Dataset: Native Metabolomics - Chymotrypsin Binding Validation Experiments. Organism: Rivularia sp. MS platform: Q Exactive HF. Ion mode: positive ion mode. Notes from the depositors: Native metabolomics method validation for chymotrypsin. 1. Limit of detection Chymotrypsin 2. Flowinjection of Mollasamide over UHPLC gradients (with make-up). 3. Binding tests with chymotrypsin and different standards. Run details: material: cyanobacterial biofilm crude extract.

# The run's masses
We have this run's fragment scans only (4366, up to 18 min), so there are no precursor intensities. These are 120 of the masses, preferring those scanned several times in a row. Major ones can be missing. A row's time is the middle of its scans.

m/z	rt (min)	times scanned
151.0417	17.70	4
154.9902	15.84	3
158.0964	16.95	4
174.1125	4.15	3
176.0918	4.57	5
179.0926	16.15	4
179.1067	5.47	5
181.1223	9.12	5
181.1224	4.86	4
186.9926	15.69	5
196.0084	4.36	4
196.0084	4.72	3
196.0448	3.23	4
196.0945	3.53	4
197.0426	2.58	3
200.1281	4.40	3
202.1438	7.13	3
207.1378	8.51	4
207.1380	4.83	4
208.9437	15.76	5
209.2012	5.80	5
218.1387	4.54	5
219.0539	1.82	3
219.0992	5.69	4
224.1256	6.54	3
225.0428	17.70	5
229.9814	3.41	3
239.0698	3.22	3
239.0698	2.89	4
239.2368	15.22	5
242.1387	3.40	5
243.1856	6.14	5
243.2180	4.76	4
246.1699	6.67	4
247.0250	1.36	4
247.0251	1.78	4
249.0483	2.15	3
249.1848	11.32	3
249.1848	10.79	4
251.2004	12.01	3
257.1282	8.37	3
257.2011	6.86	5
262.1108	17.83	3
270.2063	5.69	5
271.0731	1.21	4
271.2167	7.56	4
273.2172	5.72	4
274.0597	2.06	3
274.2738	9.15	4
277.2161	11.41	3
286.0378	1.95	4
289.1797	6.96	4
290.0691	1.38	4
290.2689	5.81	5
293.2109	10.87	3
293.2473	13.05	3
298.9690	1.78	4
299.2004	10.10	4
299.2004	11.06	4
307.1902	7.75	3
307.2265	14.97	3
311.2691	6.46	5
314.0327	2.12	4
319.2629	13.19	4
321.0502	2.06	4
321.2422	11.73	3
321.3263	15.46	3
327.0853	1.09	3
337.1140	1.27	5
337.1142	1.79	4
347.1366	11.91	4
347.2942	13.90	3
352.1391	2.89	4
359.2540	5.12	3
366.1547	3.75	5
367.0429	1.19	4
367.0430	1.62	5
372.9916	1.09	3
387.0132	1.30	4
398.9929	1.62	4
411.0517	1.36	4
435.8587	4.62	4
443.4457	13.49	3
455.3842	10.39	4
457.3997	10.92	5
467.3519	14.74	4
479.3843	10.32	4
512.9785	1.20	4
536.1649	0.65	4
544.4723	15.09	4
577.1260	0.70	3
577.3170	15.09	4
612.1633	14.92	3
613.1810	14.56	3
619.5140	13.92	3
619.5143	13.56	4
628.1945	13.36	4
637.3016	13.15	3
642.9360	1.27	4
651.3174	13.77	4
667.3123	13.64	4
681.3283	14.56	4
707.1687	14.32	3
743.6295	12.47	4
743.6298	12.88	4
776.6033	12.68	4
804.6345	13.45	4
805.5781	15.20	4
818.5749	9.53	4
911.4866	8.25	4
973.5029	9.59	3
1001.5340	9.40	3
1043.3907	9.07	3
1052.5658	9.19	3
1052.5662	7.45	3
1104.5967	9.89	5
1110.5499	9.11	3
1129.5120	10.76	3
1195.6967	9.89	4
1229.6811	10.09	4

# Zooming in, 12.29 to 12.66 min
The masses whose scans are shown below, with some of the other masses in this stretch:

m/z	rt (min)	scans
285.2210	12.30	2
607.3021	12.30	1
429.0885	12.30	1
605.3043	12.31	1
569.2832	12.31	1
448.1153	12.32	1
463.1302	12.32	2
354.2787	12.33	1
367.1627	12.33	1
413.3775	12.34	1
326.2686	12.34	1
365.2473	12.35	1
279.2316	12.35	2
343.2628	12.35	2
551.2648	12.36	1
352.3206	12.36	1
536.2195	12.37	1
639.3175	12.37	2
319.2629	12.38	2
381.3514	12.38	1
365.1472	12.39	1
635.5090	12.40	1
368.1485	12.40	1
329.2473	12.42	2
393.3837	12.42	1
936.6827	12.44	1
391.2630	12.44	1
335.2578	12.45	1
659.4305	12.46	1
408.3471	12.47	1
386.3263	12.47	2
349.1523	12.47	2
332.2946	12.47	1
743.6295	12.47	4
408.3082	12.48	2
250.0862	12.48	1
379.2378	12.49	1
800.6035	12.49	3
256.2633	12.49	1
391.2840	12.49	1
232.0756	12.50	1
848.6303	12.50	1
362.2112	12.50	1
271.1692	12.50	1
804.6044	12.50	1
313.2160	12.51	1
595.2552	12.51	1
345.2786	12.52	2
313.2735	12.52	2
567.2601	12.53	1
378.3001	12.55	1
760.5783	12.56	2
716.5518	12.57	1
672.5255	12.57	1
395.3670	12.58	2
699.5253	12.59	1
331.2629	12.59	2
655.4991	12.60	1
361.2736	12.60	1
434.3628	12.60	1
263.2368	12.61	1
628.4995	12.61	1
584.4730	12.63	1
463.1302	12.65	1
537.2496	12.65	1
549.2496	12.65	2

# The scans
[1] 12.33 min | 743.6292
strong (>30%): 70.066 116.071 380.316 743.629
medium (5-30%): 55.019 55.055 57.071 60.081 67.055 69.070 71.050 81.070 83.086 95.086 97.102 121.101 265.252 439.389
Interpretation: Fragments with one fitting formula: 121.101 C9H13+, 116.071 C5H10NO2+, 97.102 C7H13+, 95.086 C7H11+, 83.086 C6H11+, 81.070 C6H9+, 71.050 C4H7O+, 70.066 C4H8N+, 69.070 C5H9+, 67.055 C5H7+. Often a marker: 70.066 (proline immonium); isomers are possible. Formula: undetermined. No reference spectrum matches.

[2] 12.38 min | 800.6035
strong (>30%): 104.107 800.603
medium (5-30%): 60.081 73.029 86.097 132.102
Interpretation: Best ion formula, uncertain: C48H82NO8+.
Peak formulas, by exact mass: 60.081: C3H10N+; 73.029: C3H5O2+; 86.097: C5H12N+; 104.107: C5H14NO+; 132.102: C6H14NO2+; 800.603: C48H82NO8+ (precursor)

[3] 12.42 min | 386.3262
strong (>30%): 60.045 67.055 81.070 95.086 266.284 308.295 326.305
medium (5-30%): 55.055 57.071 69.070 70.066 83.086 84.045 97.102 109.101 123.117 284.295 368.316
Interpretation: The ion is C22H44NO4+. Confidence 1.00. Likely class: Carboxylic acids and derivatives.
Peak formulas, by exact mass: 55.055: C4H7+; 57.071: C4H9+; 60.045: C2H6NO+; 67.055: C5H7+; 69.070: C5H9+; 70.066: C4H8N+; 81.070: C6H9+; 83.086: C6H11+; 84.045: C4H6NO+; 95.086: C7H11+; 97.102: C7H13+; 109.101: C8H13+; 123.117: C9H15+; 266.284: C18H36N+; 284.295: C18H38NO+

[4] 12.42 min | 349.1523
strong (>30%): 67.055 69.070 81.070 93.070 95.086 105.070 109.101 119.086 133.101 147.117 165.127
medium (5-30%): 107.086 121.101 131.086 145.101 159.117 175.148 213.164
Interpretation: Fragments with one fitting formula: 165.127 C11H17O+, 159.117 C12H15+, 147.117 C11H15+, 145.101 C11H13+, 133.101 C10H13+, 131.086 C10H11+, 121.101 C9H13+, 119.086 C9H11+, 109.101 C8H13+, 107.086 C8H11+, 105.070 C8H9+, 95.086 C7H11+, 93.070 C7H9+, 81.070 C6H9+, 69.070 C5H9+, 67.055 C5H7+. Formula: undetermined. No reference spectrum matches.

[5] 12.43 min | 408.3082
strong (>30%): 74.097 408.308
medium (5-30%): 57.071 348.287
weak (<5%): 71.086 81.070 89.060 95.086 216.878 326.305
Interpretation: Ion C22H43NNaO4+, likely [M+Na]+ of C22H43NO4; structure open. Confidence 0.93. Likely class: Carboxylic acids and derivatives. Another ion of the same compound would help confirm this.
Peak formulas, by exact mass: 57.071: C4H9+; 71.086: C5H11+; 74.097: C4H12N+; 81.070: C6H9+; 95.086: C7H11+; 408.308: C22H43NNaO4+ (precursor)

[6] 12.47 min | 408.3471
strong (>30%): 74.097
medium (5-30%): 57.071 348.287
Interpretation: The ion is C25H46NO3+. Confidence 0.98.
Peak formulas, by exact mass: 57.071: C4H9+

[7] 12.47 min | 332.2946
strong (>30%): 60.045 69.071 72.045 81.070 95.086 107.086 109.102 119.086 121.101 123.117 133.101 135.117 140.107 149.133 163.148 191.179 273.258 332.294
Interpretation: The ion is C22H38NO+. Confidence 1.00.
Peak formulas, by exact mass: 60.045: C2H6NO+; 69.071: C5H9+; 72.045: C3H6NO+; 81.070: C6H9+; 95.086: C7H11+; 107.086: C8H11+; 109.102: C8H13+; 119.086: C9H11+; 121.101: C9H13+; 123.117: C9H15+; 133.101: C10H13+; 135.117: C10H15+; 140.107: C8H14NO+; 149.133: C11H17+; 163.148: C12H19+; 191.179: C14H23+; 273.258: C20H33+; 332.294: C22H38NO+ (precursor)

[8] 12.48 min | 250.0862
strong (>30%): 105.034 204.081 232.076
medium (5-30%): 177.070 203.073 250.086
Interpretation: The ion is C16H12NO2+. Confidence 1.00.
Peak formulas, by exact mass: 105.034: C7H5O+; 177.070: C14H9+; 204.081: C15H10N+; 232.076: C16H10NO+; 250.086: C16H12NO2+ (precursor)

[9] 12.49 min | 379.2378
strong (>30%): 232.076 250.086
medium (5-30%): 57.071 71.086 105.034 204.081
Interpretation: C24H27NO2, seen as [M+NH4]+; assigned to Octocrylene, CCCCC(CC)COC(=O)C(C#N)=C(c1ccccc1)c1ccccc1. Much of the strong signal is not assigned to this ion.

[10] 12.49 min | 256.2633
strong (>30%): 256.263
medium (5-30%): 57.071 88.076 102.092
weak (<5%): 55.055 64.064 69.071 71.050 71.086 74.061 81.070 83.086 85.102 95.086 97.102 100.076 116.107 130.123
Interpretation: Palmitamide, C16H33NO, [M+H]+, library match (level 2). SMILES CCCCCCCCCCCCCCCC(N)=O Lipid shorthand: FA 16:0 amide. Branching and double-bond position are not determined by this spectrum.
Peak formulas, by exact mass: 55.055: C4H7+; 57.071: C4H9+; 69.071: C5H9+; 71.050: C4H7O+; 71.086: C5H11+; 74.061: C3H8NO+; 81.070: C6H9+; 83.086: C6H11+; 85.102: C6H13+; 88.076: C4H10NO+; 95.086: C7H11+; 97.102: C7H13+; 100.076: C5H10NO+; 102.092: C5H12NO+; 116.107: C6H14NO+; 130.123: C7H16NO+; 256.263: C16H34NO+ (precursor)

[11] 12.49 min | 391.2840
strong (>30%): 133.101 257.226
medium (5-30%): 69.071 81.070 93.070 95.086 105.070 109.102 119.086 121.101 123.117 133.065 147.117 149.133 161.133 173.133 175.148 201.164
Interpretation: The ion is C24H39O4+. Confidence 1.00. Likely class: Prenol lipids.
Peak formulas, by exact mass: 69.071: C5H9+; 81.070: C6H9+; 93.070: C7H9+; 95.086: C7H11+; 105.070: C8H9+; 109.102: C8H13+; 119.086: C9H11+; 121.101: C9H13+; 123.117: C9H15+; 133.065: C9H9O+; 133.101: C10H13+; 147.117: C11H15+; 149.133: C11H17+; 161.133: C12H17+; 173.133: C13H17+; 175.148: C13H19+; 201.164: C15H21+; 257.226: C19H29+

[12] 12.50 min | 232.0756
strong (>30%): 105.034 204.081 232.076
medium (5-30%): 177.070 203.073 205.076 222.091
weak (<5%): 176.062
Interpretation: Likely 2-Cyano-3,3-diphenylacrylic acid, N#CC(C(=O)O)=C(c1ccccc1)c1ccccc1 (C16H11NO2, [M+H-H2O]+). Confidence 0.80. Likely class: Benzene and substituted derivatives.
Peak formulas, by exact mass: 105.034: C7H5O+; 177.070: C14H9+; 203.073: C15H9N+•; 204.081: C15H10N+; 232.076: C16H10NO+ (precursor)
Structure candidates for C16H11NO2 [M+H-H2O]+, most likely first: 2-Cyano-3,3-diphenylacrylic acid, N#CC(C(=O)O)=C(c1ccccc1)c1ccccc1 80%; not listed 20%

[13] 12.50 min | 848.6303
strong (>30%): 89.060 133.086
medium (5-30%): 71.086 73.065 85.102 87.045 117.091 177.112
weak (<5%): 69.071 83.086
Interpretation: Ion C42H90NO15+, likely [M+NH4]+ of C42H86O15; structure open. Confidence 0.95. Likely class: Organooxygen compounds.
Peak formulas, by exact mass: 69.071: C5H9+; 71.086: C5H11+; 73.065: C4H9O+; 83.086: C6H11+; 85.102: C6H13+; 87.045: C4H7O2+; 89.060: C4H9O2+; 117.091: C6H13O2+; 133.086: C6H13O3+; 177.112: C8H17O4+

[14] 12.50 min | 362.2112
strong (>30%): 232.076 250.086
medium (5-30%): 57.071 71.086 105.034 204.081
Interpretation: Appears at about the same time as scan 9, and together they fit one molecule, C24H27NO2, as [M+NH4]+ there and [M+H]+ here. Putatively Octocrylene (C24H27NO2, [M+H]+): CCCCC(CC)COC(=O)C(C#N)=C(c1ccccc1)c1ccccc1 No standard was run, so an isomer is possible. (Benzenoids > Benzene and substituted derivatives).
Peak formulas, by exact mass: 57.071: C4H9+ (*CCCC); 71.086: C5H11+; 105.034: C7H5O+; 204.081: C15H10N+ (*C(C#N)=C(c1ccccc1)c1ccccc1); 232.076: C16H10NO+ (*C(=O)C(C#N)=C(c1ccccc1)c1ccccc1); 250.086: C16H12NO2+ (*OC(=O)C(C#N)=C(c1ccccc1)c1ccccc1)

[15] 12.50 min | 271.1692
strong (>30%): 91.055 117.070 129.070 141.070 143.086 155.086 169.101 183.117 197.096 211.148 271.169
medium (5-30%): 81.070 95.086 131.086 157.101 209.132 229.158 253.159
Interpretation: The ion is C18H23O2+. Confidence 1.00.
Peak formulas, by exact mass: 81.070: C6H9+; 91.055: C7H7+; 95.086: C7H11+; 117.070: C9H9+; 129.070: C10H9+; 131.086: C10H11+; 141.070: C11H9+; 143.086: C11H11+; 155.086: C12H11+; 157.101: C12H13+; 169.101: C13H13+; 183.117: C14H15+; 197.096: C14H13O+; 209.132: C16H17+; 211.148: C16H19+; 229.158: C16H21O+; 253.159: C18H21O+; 271.169: C18H23O2+ (precursor)

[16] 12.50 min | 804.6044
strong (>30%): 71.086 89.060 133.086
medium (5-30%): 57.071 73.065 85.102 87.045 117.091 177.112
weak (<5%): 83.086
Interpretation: Tentatively CCCCCCCCCCCCCCOCCOCCOCCOCCOCCOCCOCCOCCOCCOCCOCCOCCOCCO or a related isomer (C40H82O14, [M+NH4]+). Confidence 0.52. Likely class: Organooxygen compounds.
Peak formulas, by exact mass: 57.071: C4H9+; 71.086: C5H11+; 73.065: C4H9O+; 83.086: C6H11+; 85.102: C6H13+; 87.045: C4H7O2+; 89.060: C4H9O2+; 117.091: C6H13O2+; 133.086: C6H13O3+; 177.112: C8H17O4+

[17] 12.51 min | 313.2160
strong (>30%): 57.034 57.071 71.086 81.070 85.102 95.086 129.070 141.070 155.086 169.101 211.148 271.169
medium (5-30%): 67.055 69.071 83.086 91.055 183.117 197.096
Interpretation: The ion is C21H29O2+. Confidence 0.99.
Peak formulas, by exact mass: 57.034: C3H5O+; 57.071: C4H9+; 67.055: C5H7+; 69.071: C5H9+; 71.086: C5H11+; 81.070: C6H9+; 83.086: C6H11+; 85.102: C6H13+; 91.055: C7H7+; 95.086: C7H11+; 129.070: C10H9+; 141.070: C11H9+; 155.086: C12H11+; 169.101: C13H13+; 183.117: C14H15+; 197.096: C14H13O+; 211.148: C16H19+; 271.169: C18H23O2+

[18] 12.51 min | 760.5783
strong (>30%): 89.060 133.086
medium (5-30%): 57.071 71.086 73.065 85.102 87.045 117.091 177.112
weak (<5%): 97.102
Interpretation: Tentatively CCCCCCCCCCCCCCOCCOCCOCCOCCOCCOCCOCCOCCOCCOCCOCCOCCO or a related isomer (C38H78O13, [M+NH4]+). Confidence 0.53. Likely class: Organooxygen compounds.
Peak formulas, by exact mass: 57.071: C4H9+; 71.086: C5H11+; 73.065: C4H9O+; 85.102: C6H13+; 87.045: C4H7O2+; 89.060: C4H9O2+; 97.102: C7H13+; 117.091: C6H13O2+; 133.086: C6H13O3+; 177.112: C8H17O4+

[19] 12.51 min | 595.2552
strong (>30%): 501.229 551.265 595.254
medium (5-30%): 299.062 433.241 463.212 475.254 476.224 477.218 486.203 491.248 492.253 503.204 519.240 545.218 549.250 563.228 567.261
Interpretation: Ion C34H35N4O6+, likely [M+H]+ of C34H34N4O6; structure open. Confidence 0.77. Likely class: Tetrapyrroles and derivatives.
Peak formulas, by exact mass: 433.241: C29H29N4+; 463.212: C28H31O6+; 476.224: C32H30NO3+; 477.218: C31H29N2O3+; 486.203: C28H28N3O5+; 492.253: C31H32N4O2+•; 519.240: C32H31N4O3+; 549.250: C33H33N4O4+; 551.265: C33H35N4O4+; 567.261: C33H35N4O5+; 595.254: C34H35N4O6+ (precursor)
Structure candidates for C34H34N4O6 [M+H]+, most likely first: C=Cc1c(C)c2cc3nc(c(CC(=O)O)c4nc(cc5[nH]c(cc1[nH]2)c(C)c5CC)C(C)=C4C(=O)O)C(CCC(=O)O)=C3C 39%; C=Cc1c(C)c2cc3nc(c(CC(=O)O)c4[nH]c(cc5nc(cc1[nH]2)C(C)=C5CC)c(C)c4C(=O)O)C(CCC(=O)O)=C3C 8%; C=Cc1c(C)c2cc3[nH]c(cc4nc(c(C(=O)O)c5nc(cc1[nH]2)C(C)=C5CC(=O)O)C(CCC(=O)O)C4C)c(C)c3C=C 4%; C=Cc1c(C)c2cc3nc4c(c5[nH]c(cc6nc(cc1[nH]2)C(C)C6CC)c(C)c5C(=O)OC)C(=O)C(=O)CCC4C3C(=O)O (in silico) 3%; not listed 46%

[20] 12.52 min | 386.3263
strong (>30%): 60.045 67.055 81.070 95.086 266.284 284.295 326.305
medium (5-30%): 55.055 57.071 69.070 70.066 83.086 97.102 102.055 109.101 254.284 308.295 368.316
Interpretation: Appears at about the same time as scan 5, and together they fit one molecule, C22H43NO4, as [M+Na]+ there and [M+H]+ here. The ion is then C22H44NO4+.
Peak formulas, by exact mass: 55.055: C4H7+; 57.071: C4H9+; 60.045: C2H6NO+; 67.055: C5H7+; 69.070: C5H9+; 70.066: C4H8N+; 81.070: C6H9+; 83.086: C6H11+; 95.086: C7H11+; 97.102: C7H13+; 102.055: C4H8NO2+; 109.101: C8H13+; 254.284: C17H36N+; 266.284: C18H36N+; 284.295: C18H38NO+; 368.316: C22H42NO3+

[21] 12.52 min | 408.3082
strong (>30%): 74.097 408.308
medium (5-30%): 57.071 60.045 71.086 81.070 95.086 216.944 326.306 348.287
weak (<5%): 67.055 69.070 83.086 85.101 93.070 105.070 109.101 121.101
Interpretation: Ion C22H43NNaO4+, likely [M+Na]+ of C22H43NO4; structure open. Confidence 0.93. Likely class: Carboxylic acids and derivatives. Another ion of the same compound would help confirm this.
Peak formulas, by exact mass: 57.071: C4H9+; 60.045: C2H6NO+; 67.055: C5H7+; 69.070: C5H9+; 71.086: C5H11+; 74.097: C4H12N+; 81.070: C6H9+; 83.086: C6H11+; 85.101: C6H13+; 93.070: C7H9+; 95.086: C7H11+; 105.070: C8H9+; 109.101: C8H13+; 121.101: C9H13+; 326.306: C20H40NO2+; 408.308: C22H43NNaO4+ (precursor)

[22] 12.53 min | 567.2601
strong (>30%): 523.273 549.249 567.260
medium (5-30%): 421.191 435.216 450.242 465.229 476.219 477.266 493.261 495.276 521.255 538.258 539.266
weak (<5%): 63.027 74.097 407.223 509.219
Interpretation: Ion C33H35N4O5+, likely [M+H]+ of C33H34N4O5; structure open. Confidence 0.94. Likely class: Tetrapyrroles and derivatives.
Peak formulas, by exact mass: 74.097: C4H12N+; 407.223: C26H31O4+; 435.216: C25H29N3O4+•; 465.229: C29H29N4O2+; 476.219: C27H30N3O5+; 477.266: C31H33N4O+; 493.261: C31H33N4O2+; 495.276: C31H35N4O2+; 509.219: C30H29N4O4+; 521.255: C32H33N4O3+; 523.273: C32H35N4O3+; 538.258: C32H34N4O4+•; 539.266: C32H35N4O4+; 549.249: C33H33N4O4+; 567.260: C33H35N4O5+ (precursor)
Structure candidates for C33H34N4O5 [M+H]+, most likely first: C=Cc1c2[nH]c(c1C)C=C1NC(=C3c4[nH]c(c(C)c4C(=O)C3C(=O)O)C=c3[nH]c(c(C)c3C)=C2)C(CCC(=O)O)C1C 8%; C=CC1=c2cc(C)c([nH]2)=Cc2[nH]c(c(CCC(=O)O)c2C)C=c2[nH]c(c(C)c2CCC(=O)O)=C(C=O)c2cc(C)c1[nH]2 4%; not listed 88%

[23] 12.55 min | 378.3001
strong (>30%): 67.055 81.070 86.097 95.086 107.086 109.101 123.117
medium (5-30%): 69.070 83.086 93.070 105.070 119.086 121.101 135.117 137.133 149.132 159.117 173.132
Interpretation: The ion is C23H40NO3+. Confidence 1.00. Likely class: Prenol lipids.
Peak formulas, by exact mass: 67.055: C5H7+; 69.070: C5H9+; 81.070: C6H9+; 83.086: C6H11+; 86.097: C5H12N+; 93.070: C7H9+; 95.086: C7H11+; 105.070: C8H9+; 107.086: C8H11+; 109.101: C8H13+; 119.086: C9H11+; 121.101: C9H13+; 123.117: C9H15+; 135.117: C10H15+; 137.133: C10H17+; 149.132: C11H17+; 159.117: C12H15+; 173.132: C13H17+

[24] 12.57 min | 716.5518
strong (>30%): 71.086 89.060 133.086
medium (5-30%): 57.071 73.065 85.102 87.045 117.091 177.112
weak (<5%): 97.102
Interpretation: Tentatively CCCCCCCCCCCCCCOCCOCCOCCOCCOCCOCCOCCOCCOCCOCCOCCO or a related isomer (C36H74O12, [M+NH4]+). Confidence 0.57. Likely class: Organooxygen compounds.
Peak formulas, by exact mass: 57.071: C4H9+; 71.086: C5H11+; 73.065: C4H9O+; 85.102: C6H13+; 87.045: C4H7O2+; 89.060: C4H9O2+; 97.102: C7H13+; 117.091: C6H13O2+; 133.086: C6H13O3+; 177.112: C8H17O4+

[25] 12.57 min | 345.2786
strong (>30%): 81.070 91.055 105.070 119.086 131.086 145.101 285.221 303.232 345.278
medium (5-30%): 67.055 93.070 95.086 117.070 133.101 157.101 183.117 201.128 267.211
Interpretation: A weak lead: FA 20:5 ester of isopropanol, C23H36O2, [M+H]+. Confidence 0.64.
Peak formulas, by exact mass: 67.055: C5H7+; 81.070: C6H9+; 91.055: C7H7+; 93.070: C7H9+; 95.086: C7H11+; 105.070: C8H9+; 117.070: C9H9+; 119.086: C9H11+; 131.086: C10H11+; 133.101: C10H13+; 145.101: C11H13+; 157.101: C12H13+; 183.117: C14H15+; 201.128: C14H17O+; 267.211: C20H27+; 285.221: C20H29O+; 303.232: C20H31O2+; 345.278: C23H37O2+ (precursor)

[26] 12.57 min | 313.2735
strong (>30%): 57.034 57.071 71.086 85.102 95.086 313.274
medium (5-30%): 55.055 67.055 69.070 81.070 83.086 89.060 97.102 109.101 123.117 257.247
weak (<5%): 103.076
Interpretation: [M+H-H2O]+ of MG 16:0, C19H38O4. Confidence 0.92.
Peak formulas, by exact mass: 55.055: C4H7+; 57.034: C3H5O+; 57.071: C4H9+; 67.055: C5H7+; 69.070: C5H9+; 71.086: C5H11+; 81.070: C6H9+; 83.086: C6H11+; 85.102: C6H13+; 95.086: C7H11+; 97.102: C7H13+; 103.076: C5H11O2+; 109.101: C8H13+; 123.117: C9H15+; 313.274: C19H37O3+ (precursor)

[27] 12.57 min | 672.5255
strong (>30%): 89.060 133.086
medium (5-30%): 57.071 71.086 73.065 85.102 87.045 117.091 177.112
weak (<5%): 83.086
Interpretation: Tentatively CCCCCCCCCCCCCCOCCOCCOCCOCCOCCOCCOCCOCCOCCOCCO or a related isomer (C34H70O11, [M+NH4]+). Confidence 0.60. Likely class: Organooxygen compounds.
Peak formulas, by exact mass: 57.071: C4H9+; 71.086: C5H11+; 73.065: C4H9O+; 83.086: C6H11+; 85.102: C6H13+; 87.045: C4H7O2+; 89.060: C4H9O2+; 117.091: C6H13O2+; 133.086: C6H13O3+; 177.112: C8H17O4+

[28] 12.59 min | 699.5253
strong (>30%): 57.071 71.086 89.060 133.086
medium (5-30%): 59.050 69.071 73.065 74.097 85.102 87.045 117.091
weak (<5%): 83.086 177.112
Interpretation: Appears at about the same time as scan 24, and together they fit one molecule, C36H74O12, as [M+NH4]+ there and [M+H]+ here. Tentatively CCCCCCCCCCCCCCOCCOCCOCCOCCOCCOCCOCCOCCOCCOCCOCCO or a related isomer (C36H74O12, [M+H]+). Confidence 0.54. Likely class: Organooxygen compounds.
Peak formulas, by exact mass: 57.071: C4H9+; 59.050: C3H7O+; 69.071: C5H9+; 71.086: C5H11+; 73.065: C4H9O+; 83.086: C6H11+; 85.102: C6H13+; 87.045: C4H7O2+; 89.060: C4H9O2+; 117.091: C6H13O2+; 133.086: C6H13O3+; 177.112: C8H17O4+

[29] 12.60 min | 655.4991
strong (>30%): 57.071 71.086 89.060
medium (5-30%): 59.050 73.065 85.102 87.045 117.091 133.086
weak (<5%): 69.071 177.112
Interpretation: Elutes with scan 27, and together they fit one molecule, C34H70O11, as [M+NH4]+ there and [M+H]+ here. Tentatively CCCCCCCCCCCCCCOCCOCCOCCOCCOCCOCCOCCOCCOCCOCCO or a related isomer (C34H70O11, [M+H]+). Confidence 0.68.
Peak formulas, by exact mass: 57.071: C4H9+; 59.050: C3H7O+; 69.071: C5H9+; 71.086: C5H11+; 73.065: C4H9O+; 85.102: C6H13+; 87.045: C4H7O2+; 89.060: C4H9O2+; 117.091: C6H13O2+; 133.086: C6H13O3+; 177.112: C8H17O4+

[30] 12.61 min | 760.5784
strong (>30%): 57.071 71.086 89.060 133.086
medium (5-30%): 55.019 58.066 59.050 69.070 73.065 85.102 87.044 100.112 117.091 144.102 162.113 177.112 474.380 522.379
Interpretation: The ion is C38H82NO13+. Confidence 0.99. Likely class: Organooxygen compounds.
Peak formulas, by exact mass: 55.019: C3H3O+; 57.071: C4H9+; 59.050: C3H7O+; 69.070: C5H9+; 71.086: C5H11+; 73.065: C4H9O+; 85.102: C6H13+; 87.044: C4H7O2+; 89.060: C4H9O2+; 117.091: C6H13O2+; 133.086: C6H13O3+; 162.113: C7H16NO3+; 177.112: C8H17O4+

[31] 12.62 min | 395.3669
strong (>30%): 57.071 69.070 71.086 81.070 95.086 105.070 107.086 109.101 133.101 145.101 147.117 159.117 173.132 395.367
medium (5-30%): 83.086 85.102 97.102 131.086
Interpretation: Ion C29H47+, likely [M+H-2H2O]+ of C29H50O2; structure open. Confidence 0.86. Likely class: Steroids and steroid derivatives.
Peak formulas, by exact mass: 57.071: C4H9+; 69.070: C5H9+; 71.086: C5H11+; 81.070: C6H9+; 83.086: C6H11+; 85.102: C6H13+; 95.086: C7H11+; 97.102: C7H13+; 105.070: C8H9+; 107.086: C8H11+; 109.101: C8H13+; 131.086: C10H11+; 133.101: C10H13+; 145.101: C11H13+; 147.117: C11H15+; 159.117: C12H15+; 173.132: C13H17+; 395.367: C29H47+ (precursor)

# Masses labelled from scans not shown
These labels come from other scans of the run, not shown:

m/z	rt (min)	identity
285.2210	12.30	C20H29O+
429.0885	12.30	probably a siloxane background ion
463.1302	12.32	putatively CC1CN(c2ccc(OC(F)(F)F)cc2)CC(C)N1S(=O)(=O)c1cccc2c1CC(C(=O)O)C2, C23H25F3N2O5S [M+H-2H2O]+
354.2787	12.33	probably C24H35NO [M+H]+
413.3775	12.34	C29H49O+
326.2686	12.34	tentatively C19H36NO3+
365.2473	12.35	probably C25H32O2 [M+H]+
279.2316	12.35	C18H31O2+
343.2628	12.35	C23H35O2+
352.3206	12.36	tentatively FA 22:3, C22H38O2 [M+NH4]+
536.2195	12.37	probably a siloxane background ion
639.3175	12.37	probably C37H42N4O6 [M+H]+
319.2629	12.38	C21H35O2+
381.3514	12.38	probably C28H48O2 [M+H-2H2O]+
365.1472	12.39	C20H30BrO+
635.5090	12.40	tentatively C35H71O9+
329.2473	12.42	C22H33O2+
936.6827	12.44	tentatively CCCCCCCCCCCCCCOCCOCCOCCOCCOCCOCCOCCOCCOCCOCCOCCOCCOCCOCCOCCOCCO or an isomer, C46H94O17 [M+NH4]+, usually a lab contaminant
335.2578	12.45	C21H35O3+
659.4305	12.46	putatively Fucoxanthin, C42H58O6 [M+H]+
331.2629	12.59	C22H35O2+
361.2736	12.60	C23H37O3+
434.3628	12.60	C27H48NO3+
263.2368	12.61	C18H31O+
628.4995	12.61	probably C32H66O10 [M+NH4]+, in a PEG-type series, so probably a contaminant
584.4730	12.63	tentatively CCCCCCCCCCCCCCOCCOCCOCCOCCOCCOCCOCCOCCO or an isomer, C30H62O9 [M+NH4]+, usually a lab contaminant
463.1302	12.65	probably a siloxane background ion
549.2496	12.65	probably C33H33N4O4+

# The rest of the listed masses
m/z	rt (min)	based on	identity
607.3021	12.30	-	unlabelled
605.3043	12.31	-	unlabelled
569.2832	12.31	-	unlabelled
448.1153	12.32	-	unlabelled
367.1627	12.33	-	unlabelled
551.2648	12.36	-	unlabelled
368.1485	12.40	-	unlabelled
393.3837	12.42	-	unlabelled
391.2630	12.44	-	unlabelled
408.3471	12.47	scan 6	C25H46NO3+
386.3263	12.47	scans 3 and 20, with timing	probably [M+H]+ of the molecule that gives 408.3082 (C22H43NO4)
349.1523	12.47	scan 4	unlabelled
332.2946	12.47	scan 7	C22H38NO+
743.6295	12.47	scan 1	unlabelled
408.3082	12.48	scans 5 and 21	probably C22H43NO4 [M+Na]+
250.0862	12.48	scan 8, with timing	probably [M+H]+ of the molecule that gives 232.0756 (likely 2-Cyano-3,3-diphenylacrylic acid)
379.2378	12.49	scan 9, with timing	probably [M+NH4]+ of the molecule that gives 362.2112 (putatively Octocrylene), usually a lab contaminant
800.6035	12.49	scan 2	tentatively C48H82NO8+
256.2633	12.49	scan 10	putatively Palmitamide or an isomer, C16H33NO [M+H]+, usually a lab contaminant
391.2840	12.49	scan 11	C24H39O4+
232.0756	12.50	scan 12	likely 2-Cyano-3,3-diphenylacrylic acid, C16H11NO2 [M+H-H2O]+
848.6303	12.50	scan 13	probably C42H86O15 [M+NH4]+, in a PEG-type series, so probably a contaminant
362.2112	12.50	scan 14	putatively Octocrylene, C24H27NO2 [M+H]+, usually a lab contaminant
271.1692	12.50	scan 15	C18H23O2+
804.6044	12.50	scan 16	tentatively CCCCCCCCCCCCCCOCCOCCOCCOCCOCCOCCOCCOCCOCCOCCOCCOCCOCCO or an isomer, C40H82O14 [M+NH4]+, usually a lab contaminant
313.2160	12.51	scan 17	C21H29O2+
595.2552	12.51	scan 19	probably C34H34N4O6 [M+H]+
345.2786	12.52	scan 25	tentatively FA 20:5 ester of isopropanol, C23H36O2 [M+H]+
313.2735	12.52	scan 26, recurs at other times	MG 16:0, C19H38O4 [M+H-H2O]+ (perhaps background, or a peak's tail)
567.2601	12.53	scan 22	probably C33H34N4O5 [M+H]+
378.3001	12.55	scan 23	C23H40NO3+
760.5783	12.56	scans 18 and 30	tentatively CCCCCCCCCCCCCCOCCOCCOCCOCCOCCOCCOCCOCCOCCOCCOCCOCCO or an isomer, C38H78O13 [M+NH4]+, usually a lab contaminant
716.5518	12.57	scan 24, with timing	probably [M+NH4]+ of the molecule that gives 699.5253 (C36H74O12), usually a lab contaminant
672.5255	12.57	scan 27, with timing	probably [M+NH4]+ of the molecule that gives 655.4991 (C34H70O11), usually a lab contaminant
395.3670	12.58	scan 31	probably C29H50O2 [M+H-2H2O]+
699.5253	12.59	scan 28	tentatively CCCCCCCCCCCCCCOCCOCCOCCOCCOCCOCCOCCOCCOCCOCCOCCO or an isomer, C36H74O12 [M+H]+, usually a lab contaminant
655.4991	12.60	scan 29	tentatively CCCCCCCCCCCCCCOCCOCCOCCOCCOCCOCCOCCOCCOCCOCCO or an isomer, C34H70O11 [M+H]+, usually a lab contaminant
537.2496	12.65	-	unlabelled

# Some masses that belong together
- At 12.48 min, 2 masses probably come from one molecule, C22H43NO4: 408.3082 [M+Na]+ and 386.3263 [M+H]+.
- At 12.50 min, 2 masses probably come from one molecule, likely 2-Cyano-3,3-diphenylacrylic acid (C16H11NO2): 232.0756 [M+H-H2O]+ and 250.0862 [M+H]+.
- At 12.50 min, 2 masses probably come from one molecule, putatively Octocrylene (C24H27NO2), usually a lab contaminant: 362.2112 [M+H]+ and 379.2378 [M+NH4]+.
- At 12.59 min, 2 masses probably come from one molecule, tentatively CCCCCCCCCCCCCCOCCOCCOCCOCCOCCOCCOCCOCCOCCOCCOCCO or an isomer (C36H74O12), usually a lab contaminant: 699.5253 [M+H]+ and 716.5518 [M+NH4]+.
- At 12.60 min, 2 masses probably come from one molecule, tentatively CCCCCCCCCCCCCCOCCOCCOCCOCCOCCOCCOCCOCCOCCOCCO or an isomer (C34H70O11), usually a lab contaminant: 655.4991 [M+H]+ and 672.5255 [M+NH4]+.